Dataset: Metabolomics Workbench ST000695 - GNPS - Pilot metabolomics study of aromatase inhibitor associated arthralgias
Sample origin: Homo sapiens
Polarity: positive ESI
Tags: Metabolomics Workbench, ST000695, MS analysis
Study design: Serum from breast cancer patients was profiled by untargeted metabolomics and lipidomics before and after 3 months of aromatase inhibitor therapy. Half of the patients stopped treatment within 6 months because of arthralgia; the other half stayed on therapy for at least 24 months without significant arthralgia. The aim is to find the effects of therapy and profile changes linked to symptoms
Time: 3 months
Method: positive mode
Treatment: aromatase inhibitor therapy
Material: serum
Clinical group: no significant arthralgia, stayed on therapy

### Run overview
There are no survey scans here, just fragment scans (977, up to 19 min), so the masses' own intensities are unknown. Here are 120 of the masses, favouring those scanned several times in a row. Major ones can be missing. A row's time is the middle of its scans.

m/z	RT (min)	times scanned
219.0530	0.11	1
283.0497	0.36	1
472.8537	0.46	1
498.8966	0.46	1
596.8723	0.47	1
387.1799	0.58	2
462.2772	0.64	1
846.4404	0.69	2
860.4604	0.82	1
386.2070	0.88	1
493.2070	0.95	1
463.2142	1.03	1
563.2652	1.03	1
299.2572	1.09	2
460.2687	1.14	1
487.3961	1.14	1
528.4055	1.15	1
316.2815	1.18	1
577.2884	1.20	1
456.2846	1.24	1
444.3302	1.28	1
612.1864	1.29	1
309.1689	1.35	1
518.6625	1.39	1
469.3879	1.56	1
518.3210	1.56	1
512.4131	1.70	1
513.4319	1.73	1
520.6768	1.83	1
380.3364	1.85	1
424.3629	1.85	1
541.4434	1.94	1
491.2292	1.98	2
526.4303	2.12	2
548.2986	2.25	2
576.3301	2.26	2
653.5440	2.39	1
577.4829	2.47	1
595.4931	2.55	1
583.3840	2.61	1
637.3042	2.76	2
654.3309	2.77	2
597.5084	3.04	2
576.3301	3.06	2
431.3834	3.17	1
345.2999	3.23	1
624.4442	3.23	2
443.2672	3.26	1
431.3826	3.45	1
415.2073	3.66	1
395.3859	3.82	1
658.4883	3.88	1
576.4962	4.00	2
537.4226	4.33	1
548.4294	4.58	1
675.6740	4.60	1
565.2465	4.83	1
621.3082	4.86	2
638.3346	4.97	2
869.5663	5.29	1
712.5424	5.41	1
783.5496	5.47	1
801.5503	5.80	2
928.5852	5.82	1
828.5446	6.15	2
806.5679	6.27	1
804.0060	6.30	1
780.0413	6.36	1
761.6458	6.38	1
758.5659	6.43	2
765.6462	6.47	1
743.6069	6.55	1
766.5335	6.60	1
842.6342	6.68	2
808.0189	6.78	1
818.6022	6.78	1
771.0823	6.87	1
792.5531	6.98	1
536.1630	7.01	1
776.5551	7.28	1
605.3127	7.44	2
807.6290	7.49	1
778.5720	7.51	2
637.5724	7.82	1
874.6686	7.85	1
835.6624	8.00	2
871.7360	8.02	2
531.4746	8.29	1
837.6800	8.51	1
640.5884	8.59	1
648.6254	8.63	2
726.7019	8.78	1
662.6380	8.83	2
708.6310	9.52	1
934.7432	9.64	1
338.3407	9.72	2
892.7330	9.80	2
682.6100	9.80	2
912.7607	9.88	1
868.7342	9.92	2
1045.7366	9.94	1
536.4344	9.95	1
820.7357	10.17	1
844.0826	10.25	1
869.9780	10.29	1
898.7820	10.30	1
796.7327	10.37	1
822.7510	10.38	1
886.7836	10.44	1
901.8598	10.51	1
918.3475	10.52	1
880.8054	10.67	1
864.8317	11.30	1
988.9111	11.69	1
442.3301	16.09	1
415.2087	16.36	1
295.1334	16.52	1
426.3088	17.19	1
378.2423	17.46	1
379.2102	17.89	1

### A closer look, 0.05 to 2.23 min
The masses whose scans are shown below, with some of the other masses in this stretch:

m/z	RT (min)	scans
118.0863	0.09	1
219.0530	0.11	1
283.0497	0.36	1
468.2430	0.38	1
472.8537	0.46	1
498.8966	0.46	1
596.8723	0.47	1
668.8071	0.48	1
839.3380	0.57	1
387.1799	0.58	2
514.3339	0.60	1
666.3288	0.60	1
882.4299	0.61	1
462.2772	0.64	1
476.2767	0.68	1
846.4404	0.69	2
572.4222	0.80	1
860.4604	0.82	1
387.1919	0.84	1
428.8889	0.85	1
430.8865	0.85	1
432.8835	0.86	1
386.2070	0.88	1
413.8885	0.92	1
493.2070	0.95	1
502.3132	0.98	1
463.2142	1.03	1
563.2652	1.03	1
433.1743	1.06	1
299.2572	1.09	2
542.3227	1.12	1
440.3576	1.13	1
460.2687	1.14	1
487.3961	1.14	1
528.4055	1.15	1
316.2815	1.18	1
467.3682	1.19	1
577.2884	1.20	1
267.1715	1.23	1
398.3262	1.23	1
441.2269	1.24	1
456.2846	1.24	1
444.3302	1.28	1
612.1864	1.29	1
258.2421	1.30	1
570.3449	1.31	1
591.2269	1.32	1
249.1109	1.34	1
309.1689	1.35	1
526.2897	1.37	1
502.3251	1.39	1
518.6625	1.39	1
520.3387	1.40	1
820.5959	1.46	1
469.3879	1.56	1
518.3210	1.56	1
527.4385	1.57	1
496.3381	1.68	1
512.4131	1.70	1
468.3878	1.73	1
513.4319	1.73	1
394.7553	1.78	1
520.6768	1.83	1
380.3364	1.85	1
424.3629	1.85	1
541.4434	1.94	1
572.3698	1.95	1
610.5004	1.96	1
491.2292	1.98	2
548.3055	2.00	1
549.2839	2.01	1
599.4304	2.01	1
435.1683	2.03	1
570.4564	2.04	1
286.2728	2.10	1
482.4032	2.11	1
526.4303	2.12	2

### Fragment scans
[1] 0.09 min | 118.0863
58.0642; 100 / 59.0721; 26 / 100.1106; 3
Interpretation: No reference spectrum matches. Formula candidates: C5H12NO2+, score 0.17. Small ions: 58.0642 C3H8N+.

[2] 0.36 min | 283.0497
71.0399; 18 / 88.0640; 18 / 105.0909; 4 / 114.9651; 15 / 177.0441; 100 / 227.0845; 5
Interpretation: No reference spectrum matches. No confident formula.

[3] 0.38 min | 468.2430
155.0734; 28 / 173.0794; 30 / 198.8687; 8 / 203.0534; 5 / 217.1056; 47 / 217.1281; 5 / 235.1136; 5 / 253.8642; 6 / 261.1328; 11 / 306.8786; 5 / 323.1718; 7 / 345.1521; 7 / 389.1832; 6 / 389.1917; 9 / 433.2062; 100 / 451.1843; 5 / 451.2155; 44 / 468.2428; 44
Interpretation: The ion is C20H38NO11+. Likely class: Carboxylic acids and derivatives.
Peak formulas, by exact mass:
  155.0734 C11H9N+•
  235.1136 C17H15O+
  261.1328 C12H21O6+
  323.1718 C14H27O8+
  389.1832 C18H29O9+
  433.2062 C20H33O10+ (H2O + NH3 lost)
  451.2155 C20H35O11+ (NH3 lost)
  468.2428 C20H38NO11+ precursor

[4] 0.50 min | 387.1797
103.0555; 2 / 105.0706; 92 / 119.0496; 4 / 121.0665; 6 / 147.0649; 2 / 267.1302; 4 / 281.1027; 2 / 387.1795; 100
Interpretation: Likely formula C22H26O6 ([M+H]+, ion C22H27O6+).
Possible structures for C22H26O6 [M+H]+ (probability):
  51% Cc1ccc(C2OC3COC(c4ccc(C)cc4)OC3C(C(O)CO)O2)cc1
  5% Cc1ccc(C2OCC(C3OC(c4ccc(C)cc4)OC3C(O)CO)O2)cc1
  4% Cc1ccc(C2OCC(C(O)C(O)C3COC(c4ccc(C)cc4)O3)O2)cc1
  40% something else
Peak formulas, by exact mass:
  105.0706 C8H9+
  387.1795 C22H27O6+ precursor

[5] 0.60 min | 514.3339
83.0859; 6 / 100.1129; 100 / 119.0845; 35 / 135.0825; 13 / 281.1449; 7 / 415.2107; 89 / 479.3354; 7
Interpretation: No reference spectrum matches. No confident formula. Small ions: 100.1129 C6H14N+, 83.0859 C6H11+.

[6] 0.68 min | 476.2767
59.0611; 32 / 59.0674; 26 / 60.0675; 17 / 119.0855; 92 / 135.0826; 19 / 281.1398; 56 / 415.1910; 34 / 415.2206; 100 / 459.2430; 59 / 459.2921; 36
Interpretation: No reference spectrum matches. No confident formula. Small ions: 119.0855 C9H11+, 59.0611 C2H7N2+.

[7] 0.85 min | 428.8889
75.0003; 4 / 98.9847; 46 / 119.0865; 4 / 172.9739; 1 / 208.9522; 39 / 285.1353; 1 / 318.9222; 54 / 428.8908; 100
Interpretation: Likely formula C9H15Cl6O4P ([M+H]+, ion C9H16Cl6O4P+). Likely class: Organic phosphoric acids and derivatives.
Possible structures for C9H15Cl6O4P [M+H]+ (probability):
  11% Tris(1,3-dichloro-2-propyl) phosphate, O=P(OC(CCl)CCl)(OC(CCl)CCl)OC(CCl)CCl
  89% something else
Peak formulas, by exact mass:
  119.0865 C9H11+
  208.9522 C3H8Cl2O4P+
  428.8908 C9H16Cl6O4P+ precursor

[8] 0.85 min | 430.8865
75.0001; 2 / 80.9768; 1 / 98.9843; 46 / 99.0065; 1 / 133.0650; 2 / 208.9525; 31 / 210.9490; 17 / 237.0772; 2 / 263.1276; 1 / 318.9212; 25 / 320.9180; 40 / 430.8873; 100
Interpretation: Likely inorganic or metal-containing ion.

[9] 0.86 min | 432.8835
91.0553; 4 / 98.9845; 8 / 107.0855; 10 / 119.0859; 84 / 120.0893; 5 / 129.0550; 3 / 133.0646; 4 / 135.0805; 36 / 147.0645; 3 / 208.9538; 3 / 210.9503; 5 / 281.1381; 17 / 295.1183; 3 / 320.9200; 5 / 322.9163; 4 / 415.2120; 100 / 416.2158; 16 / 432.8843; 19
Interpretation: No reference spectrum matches. No confident formula. Small ions: 119.0859 C9H11+, 107.0855 C8H11+.

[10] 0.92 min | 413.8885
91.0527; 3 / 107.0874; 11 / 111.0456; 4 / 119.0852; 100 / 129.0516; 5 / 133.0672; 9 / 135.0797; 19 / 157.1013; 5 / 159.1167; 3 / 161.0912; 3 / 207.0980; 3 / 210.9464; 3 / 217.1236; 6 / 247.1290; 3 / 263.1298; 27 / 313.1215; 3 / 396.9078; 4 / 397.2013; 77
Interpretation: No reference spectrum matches. No confident formula. Small ions: 157.1013 C12H13+, 119.0852 C9H11+.

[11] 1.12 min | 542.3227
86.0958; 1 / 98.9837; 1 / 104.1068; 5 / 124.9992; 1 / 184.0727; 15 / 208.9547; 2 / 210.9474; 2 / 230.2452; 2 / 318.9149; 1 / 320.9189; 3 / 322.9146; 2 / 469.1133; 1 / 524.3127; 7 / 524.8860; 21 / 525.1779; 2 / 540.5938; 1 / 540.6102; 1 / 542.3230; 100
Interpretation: Fragments are those of a lysophosphatidylcholine. Mass fits LPC 20:5, C28H48NO7P, as [M+H]+. The chain is known only by its carbons and double bonds.
Peak formulas, by exact mass:
  98.9837 H4O4P+
  104.1068 C5H14NO+
  184.0727 C5H15NO4P+
  524.3127 C28H47NO6P+ (H2O lost)
  542.3230 C28H49NO7P+ precursor

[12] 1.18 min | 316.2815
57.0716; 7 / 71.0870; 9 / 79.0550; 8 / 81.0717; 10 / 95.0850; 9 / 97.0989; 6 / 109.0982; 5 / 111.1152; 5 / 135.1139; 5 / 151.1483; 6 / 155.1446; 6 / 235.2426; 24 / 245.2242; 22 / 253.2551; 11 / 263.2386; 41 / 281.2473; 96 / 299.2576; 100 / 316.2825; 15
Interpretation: Likely formula C18H34O3 ([M+NH4]+, ion C18H38NO3+). Likely class: Fatty Acyls.
Possible structures for C18H34O3 [M+NH4]+ (probability):
  19% 10-Oxooctadecanoic acid, CCCCCCCCC(=O)CCCCCCCCC(=O)O
  13% FA 18:1+1O, CCCCCCCCC1OC1CCCCCCCC(=O)O
  10% 9-Oxooctadecanoic acid, CCCCCCCCCC(=O)CCCCCCCC(=O)O
  3% 8-oxo-octadecanoic acid, CCCCCCCCCCC(=O)CCCCCCC(=O)O
  3% 12-Oxooctadecanoic acid, CCCCCCC(=O)CCCCCCCCCCC(=O)O
  52% something else
Peak formulas, by exact mass:
  79.0550 C6H7+
  95.0850 C7H11+
  151.1483 C11H19+
  235.2426 C17H31+
  263.2386 C18H31O+ (2 H2O + NH3 lost)
  281.2473 C18H33O2+ (H2O + NH3 lost)
  299.2576 C18H35O3+ (NH3 lost)
  316.2825 C18H38NO3+ precursor

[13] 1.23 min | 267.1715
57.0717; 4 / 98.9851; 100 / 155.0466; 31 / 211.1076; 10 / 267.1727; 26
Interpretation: C12H27O4P, seen as [M+H]+; assigned to Tributyl phosphate, CCCCOP(=O)(OCCCC)OCCCC. Likely class: Organic phosphoric acids and derivatives.
Possible structures for C12H27O4P [M+H]+ (probability):
  92% Tributyl phosphate, CCCCOP(=O)(OCCCC)OCCCC
  8% something else
Peak formulas, by exact mass:
  98.9851 H4O4P+
  155.0466 C4H12O4P+
  267.1727 C12H28O4P+ precursor

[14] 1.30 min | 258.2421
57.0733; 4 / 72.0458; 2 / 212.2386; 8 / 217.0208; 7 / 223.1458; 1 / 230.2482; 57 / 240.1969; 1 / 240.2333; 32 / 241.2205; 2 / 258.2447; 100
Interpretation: Likely formula C15H31NO2 ([M+H]+, ion C15H32NO2+).
Peak formulas, by exact mass:
  212.2386 C14H30N+ (CH2O2 lost)
  230.2482 C14H32NO+ (CO lost)
  240.2333 C15H30NO+ (H2O lost)
  258.2447 C15H32NO2+ precursor

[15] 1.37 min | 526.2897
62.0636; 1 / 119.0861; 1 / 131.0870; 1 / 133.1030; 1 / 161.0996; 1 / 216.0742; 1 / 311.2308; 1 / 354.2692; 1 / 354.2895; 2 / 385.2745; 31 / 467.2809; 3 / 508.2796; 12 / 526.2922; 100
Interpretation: Fragments are those of a lysophosphatidylethanolamine. Mass fits LPE 22:6, C27H44NO7P, as [M+H]+.
Peak formulas, by exact mass:
  385.2745 C25H37O3+
  467.2809 C25H42NO5P+•
  508.2796 C27H43NO6P+ (H2O lost)
  526.2922 C27H45NO7P+ precursor

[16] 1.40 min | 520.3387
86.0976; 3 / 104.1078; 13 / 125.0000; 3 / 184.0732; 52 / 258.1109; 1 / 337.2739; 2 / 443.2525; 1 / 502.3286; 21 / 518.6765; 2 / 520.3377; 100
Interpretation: Fragments are those of a lysophosphatidylcholine. Mass fits LPC 18:2, C26H50NO7P, as [M+H]+.
Peak formulas, by exact mass:
  86.0976 C5H12N+
  104.1078 C5H14NO+
  125.0000 C2H6O4P+
  184.0732 C5H15NO4P+
  502.3286 C26H49NO6P+ (H2O lost)
  520.3377 C26H51NO7P+ precursor

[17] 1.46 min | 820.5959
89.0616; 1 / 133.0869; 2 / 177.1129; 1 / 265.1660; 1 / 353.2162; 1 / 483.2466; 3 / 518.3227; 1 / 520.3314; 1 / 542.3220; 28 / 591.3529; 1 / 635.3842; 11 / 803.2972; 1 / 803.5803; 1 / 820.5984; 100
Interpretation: Best ion formula, uncertain: C40H86NO15+. This spectrum alone may not be enough to confirm it.

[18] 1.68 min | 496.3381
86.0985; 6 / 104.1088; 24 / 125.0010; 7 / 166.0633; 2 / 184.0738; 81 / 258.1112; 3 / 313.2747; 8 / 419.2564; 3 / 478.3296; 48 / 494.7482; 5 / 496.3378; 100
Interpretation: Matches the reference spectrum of LPC 16:0: C24H50NO7P, ion [M+H]+. Branching and the place of the chain on the backbone are not determined. Compound class: lysophosphatidylcholine.
Peak formulas, by exact mass:
  125.0010 C2H6O4P+
  184.0738 C5H15NO4P+
  313.2747 C19H37O3+
  478.3296 C24H49NO6P+ (H2O lost)
  496.3378 C24H51NO7P+ precursor

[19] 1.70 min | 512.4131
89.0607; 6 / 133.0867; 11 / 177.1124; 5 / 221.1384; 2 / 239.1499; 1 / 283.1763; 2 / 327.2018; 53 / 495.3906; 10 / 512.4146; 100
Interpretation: Likely formula C26H54O8 ([M+NH4]+, ion C26H58NO8+). Likely class: Organooxygen compounds.
Possible structures for C26H54O8 [M+NH4]+ (probability):
  18% Dodecylheptaglycol, CCCCCCCCCCCCOCCOCCOCCOCCOCCOCCOCCO
  7% CCCCCCCCCCC(C)OCCOCCOCCOCCOCCOCCOCCO (in silico)
  6% CCCCCCCC(CCCC)OCCOCCOCCOCCOCCOCCOCCO
  69% something else
Peak formulas, by exact mass:
  89.0607 C4H9O2+
  133.0867 C6H13O3+
  177.1124 C8H17O4+
  327.2018 C14H31O8+
  495.3906 C26H55O8+ (NH3 lost)
  512.4146 C26H58NO8+ precursor

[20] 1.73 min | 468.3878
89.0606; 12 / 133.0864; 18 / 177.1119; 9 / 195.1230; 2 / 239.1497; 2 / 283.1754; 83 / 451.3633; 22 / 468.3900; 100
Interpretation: Likely formula C24H50O7 ([M+NH4]+, ion C24H54NO7+). Likely class: Organooxygen compounds.
Possible structures for C24H50O7 [M+NH4]+ (probability):
  45% Hexaethylene glycol monododecyl ether, CCCCCCCCCCCCOCCOCCOCCOCCOCCOCCO
  4% CCCCCCCCCCC(C)OCCOCCOCCOCCOCCOCCO (in silico)
  3% CCCCCCCC(CCCC)OCCOCCOCCOCCOCCOCCO
  48% something else
Peak formulas, by exact mass:
  283.1754 C12H27O7+
  451.3633 C24H51O7+ (NH3 lost)
  468.3900 C24H54NO7+ precursor

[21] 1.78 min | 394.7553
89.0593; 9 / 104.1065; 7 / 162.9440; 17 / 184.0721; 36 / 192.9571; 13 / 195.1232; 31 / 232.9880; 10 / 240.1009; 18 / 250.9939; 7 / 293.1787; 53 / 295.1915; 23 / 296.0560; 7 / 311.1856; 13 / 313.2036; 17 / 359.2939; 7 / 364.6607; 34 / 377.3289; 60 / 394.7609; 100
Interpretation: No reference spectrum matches. No confident formula. Small ions: 104.1065 C5H14NO+, 89.0593 C4H9O2+.

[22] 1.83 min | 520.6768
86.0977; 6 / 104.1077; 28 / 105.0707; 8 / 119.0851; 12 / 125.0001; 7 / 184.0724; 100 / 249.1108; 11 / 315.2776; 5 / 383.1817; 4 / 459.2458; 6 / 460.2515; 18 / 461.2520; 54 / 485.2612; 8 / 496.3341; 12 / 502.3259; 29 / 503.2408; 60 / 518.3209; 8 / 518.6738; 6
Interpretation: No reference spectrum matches. No confident formula. Small ions: 119.0851 C9H11+, 105.0707 C8H9+, 104.1077 C5H14NO+, 86.0977 C5H12N+. Possible markers: 104.1077 (choline).

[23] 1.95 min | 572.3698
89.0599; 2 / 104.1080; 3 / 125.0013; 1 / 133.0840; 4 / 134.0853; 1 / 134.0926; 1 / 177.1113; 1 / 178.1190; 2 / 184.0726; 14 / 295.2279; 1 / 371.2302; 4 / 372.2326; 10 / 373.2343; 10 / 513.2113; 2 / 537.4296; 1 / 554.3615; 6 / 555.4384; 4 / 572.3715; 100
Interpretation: Lipid: LPC 22:4 (C30H54NO7P, [M+H]+). Double-bond position and branching are not determined.
Peak formulas, by exact mass:
  104.1080 C5H14NO+
  184.0726 C5H15NO4P+
  295.2279 C18H31O3+
  372.2326 C19H35NO4P+
  373.2343 C16H38O7P+
  554.3615 C30H53NO6P+ (H2O lost)
  572.3715 C30H55NO7P+ precursor

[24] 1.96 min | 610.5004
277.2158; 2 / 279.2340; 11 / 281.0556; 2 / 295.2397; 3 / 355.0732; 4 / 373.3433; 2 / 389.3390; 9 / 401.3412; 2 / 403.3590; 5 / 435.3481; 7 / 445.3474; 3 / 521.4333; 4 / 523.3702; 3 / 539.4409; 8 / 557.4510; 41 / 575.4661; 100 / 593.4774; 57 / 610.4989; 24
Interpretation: Likely formula C36H64O6 ([M+NH4]+, ion C36H68NO6+).
Peak formulas, by exact mass:
  279.2340 C18H31O2+
  403.3590 C27H47O2+
  435.3481 C27H47O4+
  575.4661 C36H63O5+ (H2O + NH3 lost)
  593.4774 C36H65O6+ (NH3 lost)
  610.4989 C36H68NO6+ precursor

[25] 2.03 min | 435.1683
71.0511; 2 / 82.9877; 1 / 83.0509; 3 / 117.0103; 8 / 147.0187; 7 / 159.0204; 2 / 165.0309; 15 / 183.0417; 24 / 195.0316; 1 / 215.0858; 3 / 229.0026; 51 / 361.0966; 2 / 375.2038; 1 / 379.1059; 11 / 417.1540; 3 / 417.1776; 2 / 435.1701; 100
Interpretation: Likely formula C19H32O7P2 ([M+H]+, ion C19H33O7P2+). Likely class: Benzene and substituted derivatives.
Possible structures for C19H32O7P2 [M+H]+ (probability):
  20% CC(C)(C)c1ccc(OP2OCC(CO)(COP(O)O)CO2)c(C(C)(C)C)c1 (in silico)
  80% something else
Peak formulas, by exact mass:
  165.0309 C5H10O4P+
  215.0858 C17H11+
  229.0026 C5H11O6P2+
  379.1059 C15H25O7P2+ (C4H8 lost)
  435.1701 C19H33O7P2+ precursor

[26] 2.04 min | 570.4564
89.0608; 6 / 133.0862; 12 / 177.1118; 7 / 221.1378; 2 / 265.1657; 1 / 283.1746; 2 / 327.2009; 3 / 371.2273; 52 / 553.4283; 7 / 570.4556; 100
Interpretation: Likely formula C29H60O9 ([M+NH4]+, ion C29H64NO9+). Likely class: Organooxygen compounds.
Possible structures for C29H60O9 [M+NH4]+ (probability):
  23% CCCCCCCCCCCC(C)OCCOCCOCCOCCOCCOCCOCCOCCO
  6% CCCCCCCCCCCCCOCCOCCOCCOCCOCCOCCOCCOCCO
  3% CCCCCCC(CCCCCC)OCCOCCOCCOCCOCCOCCOCCOCCO (in silico)
  68% something else
Peak formulas, by exact mass:
  89.0608 C4H9O2+
  133.0862 C6H13O3+
  177.1118 C8H17O4+
  327.2009 C14H31O8+
  371.2273 C16H35O9+
  553.4283 C29H61O9+ (NH3 lost)
  570.4556 C29H64NO9+ precursor

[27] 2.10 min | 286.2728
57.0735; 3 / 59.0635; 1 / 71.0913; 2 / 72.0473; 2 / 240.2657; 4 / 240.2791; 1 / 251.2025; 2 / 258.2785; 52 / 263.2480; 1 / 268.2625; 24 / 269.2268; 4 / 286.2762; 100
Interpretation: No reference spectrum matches. Formula candidates: C17H36NO2+, score 0.93. The first would be C17H35NO2 as [M+H]+. Under C17H36NO2+: fragment formulas: 268.2625 C17H34NO+, 258.2785 C16H36NO+. Losses from the precursor: H2O to 268.2625, CO to 258.2785.

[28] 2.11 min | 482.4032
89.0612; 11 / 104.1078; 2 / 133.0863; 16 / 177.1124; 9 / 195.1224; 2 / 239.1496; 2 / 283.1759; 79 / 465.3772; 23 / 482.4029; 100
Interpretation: Likely formula C25H52O7 ([M+NH4]+, ion C25H56NO7+). Likely class: Organooxygen compounds.
Possible structures for C25H52O7 [M+NH4]+ (probability):
  22% CCCCCCCCCCCCCOCCOCCOCCOCCOCCOCCO
  10% CCCCCCCCCCCC(C)OCCOCCOCCOCCOCCOCCO (in silico)
  68% something else
Peak formulas, by exact mass:
  283.1759 C12H27O7+
  465.3772 C25H53O7+ (NH3 lost)
  482.4029 C25H56NO7+ precursor

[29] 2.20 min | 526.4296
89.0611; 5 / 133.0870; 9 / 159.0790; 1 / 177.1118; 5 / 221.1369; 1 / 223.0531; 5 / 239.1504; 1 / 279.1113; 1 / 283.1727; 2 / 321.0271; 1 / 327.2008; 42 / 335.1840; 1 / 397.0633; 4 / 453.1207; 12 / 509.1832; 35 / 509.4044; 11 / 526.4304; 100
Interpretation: Likely formula C27H56O8 ([M+NH4]+, ion C27H60NO8+). A better scan would help confirm this.
Possible structures for C27H56O8 [M+NH4]+ (probability):
  10% CCCCCCCCCCCCCOCCOCCOCCOCCOCCOCCOCCO
  5% CC(C)CCCCCCCCCCOCCOCCOCCOCCOCCOCCOCCO
  5% CCCCCCCCCCCC(C)OCCOCCOCCOCCOCCOCCOCCO (in silico)
  80% something else
Peak formulas, by exact mass:
  327.2008 C14H31O8+
  509.4044 C27H57O8+ (NH3 lost)
  526.4304 C27H60NO8+ precursor

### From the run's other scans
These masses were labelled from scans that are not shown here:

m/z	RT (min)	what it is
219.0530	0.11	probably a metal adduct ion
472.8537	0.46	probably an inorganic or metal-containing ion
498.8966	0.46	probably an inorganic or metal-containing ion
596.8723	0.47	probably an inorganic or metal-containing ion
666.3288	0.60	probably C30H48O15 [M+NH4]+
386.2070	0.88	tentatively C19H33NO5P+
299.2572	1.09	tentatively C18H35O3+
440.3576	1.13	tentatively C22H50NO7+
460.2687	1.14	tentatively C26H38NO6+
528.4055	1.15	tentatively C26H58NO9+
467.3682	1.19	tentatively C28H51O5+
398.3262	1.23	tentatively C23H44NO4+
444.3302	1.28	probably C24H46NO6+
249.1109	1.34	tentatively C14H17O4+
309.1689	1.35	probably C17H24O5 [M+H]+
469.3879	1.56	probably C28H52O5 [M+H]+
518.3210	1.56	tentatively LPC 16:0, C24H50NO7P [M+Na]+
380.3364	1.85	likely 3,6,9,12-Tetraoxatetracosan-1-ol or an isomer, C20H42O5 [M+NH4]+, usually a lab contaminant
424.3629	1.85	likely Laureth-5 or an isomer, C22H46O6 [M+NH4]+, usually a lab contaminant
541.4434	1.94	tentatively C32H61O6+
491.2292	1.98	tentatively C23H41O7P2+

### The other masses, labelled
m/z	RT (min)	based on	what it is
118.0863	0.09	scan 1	unlabelled
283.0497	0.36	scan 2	unlabelled
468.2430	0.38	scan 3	C20H38NO11+
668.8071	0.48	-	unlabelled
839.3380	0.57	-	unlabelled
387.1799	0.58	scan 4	probably C22H26O6 [M+H]+
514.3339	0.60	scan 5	unlabelled
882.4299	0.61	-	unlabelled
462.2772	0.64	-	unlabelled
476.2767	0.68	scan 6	unlabelled
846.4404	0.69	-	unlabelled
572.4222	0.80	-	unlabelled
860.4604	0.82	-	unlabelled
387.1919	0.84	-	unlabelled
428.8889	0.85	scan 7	probably C9H15Cl6O4P [M+H]+
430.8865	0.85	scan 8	probably an inorganic or metal-containing ion
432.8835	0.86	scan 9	unlabelled
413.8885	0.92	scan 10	unlabelled
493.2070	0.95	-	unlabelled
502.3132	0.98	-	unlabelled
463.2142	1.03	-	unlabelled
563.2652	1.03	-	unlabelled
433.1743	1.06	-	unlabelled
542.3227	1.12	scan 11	LPC 20:5, C28H48NO7P [M+H]+
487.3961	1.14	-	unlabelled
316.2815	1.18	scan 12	probably C18H34O3 [M+NH4]+
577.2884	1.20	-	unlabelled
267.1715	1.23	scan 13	Tributyl phosphate, C12H27O4P [M+H]+, usually a lab contaminant
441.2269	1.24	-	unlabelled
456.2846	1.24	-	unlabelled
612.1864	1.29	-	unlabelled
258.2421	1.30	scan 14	probably C15H31NO2 [M+H]+
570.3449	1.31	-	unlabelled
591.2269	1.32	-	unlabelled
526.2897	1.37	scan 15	LPE 22:6, C27H44NO7P [M+H]+
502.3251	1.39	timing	probably [M+H-H2O]+ of the molecule that gives 520.3387 (LPC 18:2)
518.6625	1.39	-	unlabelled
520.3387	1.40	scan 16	LPC 18:2, C26H50NO7P [M+H]+
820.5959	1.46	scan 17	tentatively C40H86NO15+
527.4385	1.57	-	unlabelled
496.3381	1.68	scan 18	putatively LPC 16:0, C24H50NO7P [M+H]+
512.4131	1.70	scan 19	probably C26H54O8 [M+NH4]+, in a PEG-type series, so probably a contaminant
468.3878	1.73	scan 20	probably C24H50O7 [M+NH4]+, in a PEG-type series, so probably a contaminant
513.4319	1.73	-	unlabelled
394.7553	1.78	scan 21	unlabelled
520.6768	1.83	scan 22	unlabelled
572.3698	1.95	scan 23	LPC 22:4, C30H54NO7P [M+H]+
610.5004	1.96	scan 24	probably C36H64O6 [M+NH4]+
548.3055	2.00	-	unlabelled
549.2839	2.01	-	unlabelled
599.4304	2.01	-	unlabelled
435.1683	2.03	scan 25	probably C19H32O7P2 [M+H]+
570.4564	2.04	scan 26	probably C29H60O9 [M+NH4]+, in a PEG-type series, so probably a contaminant
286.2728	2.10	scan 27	unlabelled
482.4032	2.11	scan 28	probably C25H52O7 [M+NH4]+, in a PEG-type series, so probably a contaminant
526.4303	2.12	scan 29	probably C27H56O8 [M+NH4]+, in a PEG-type series, so probably a contaminant

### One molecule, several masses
- At 1.40 min, 2 masses probably come from one molecule, LPC 18:2 (C26H50NO7P): 520.3387 [M+H]+ and 502.3251 [M+H-H2O]+.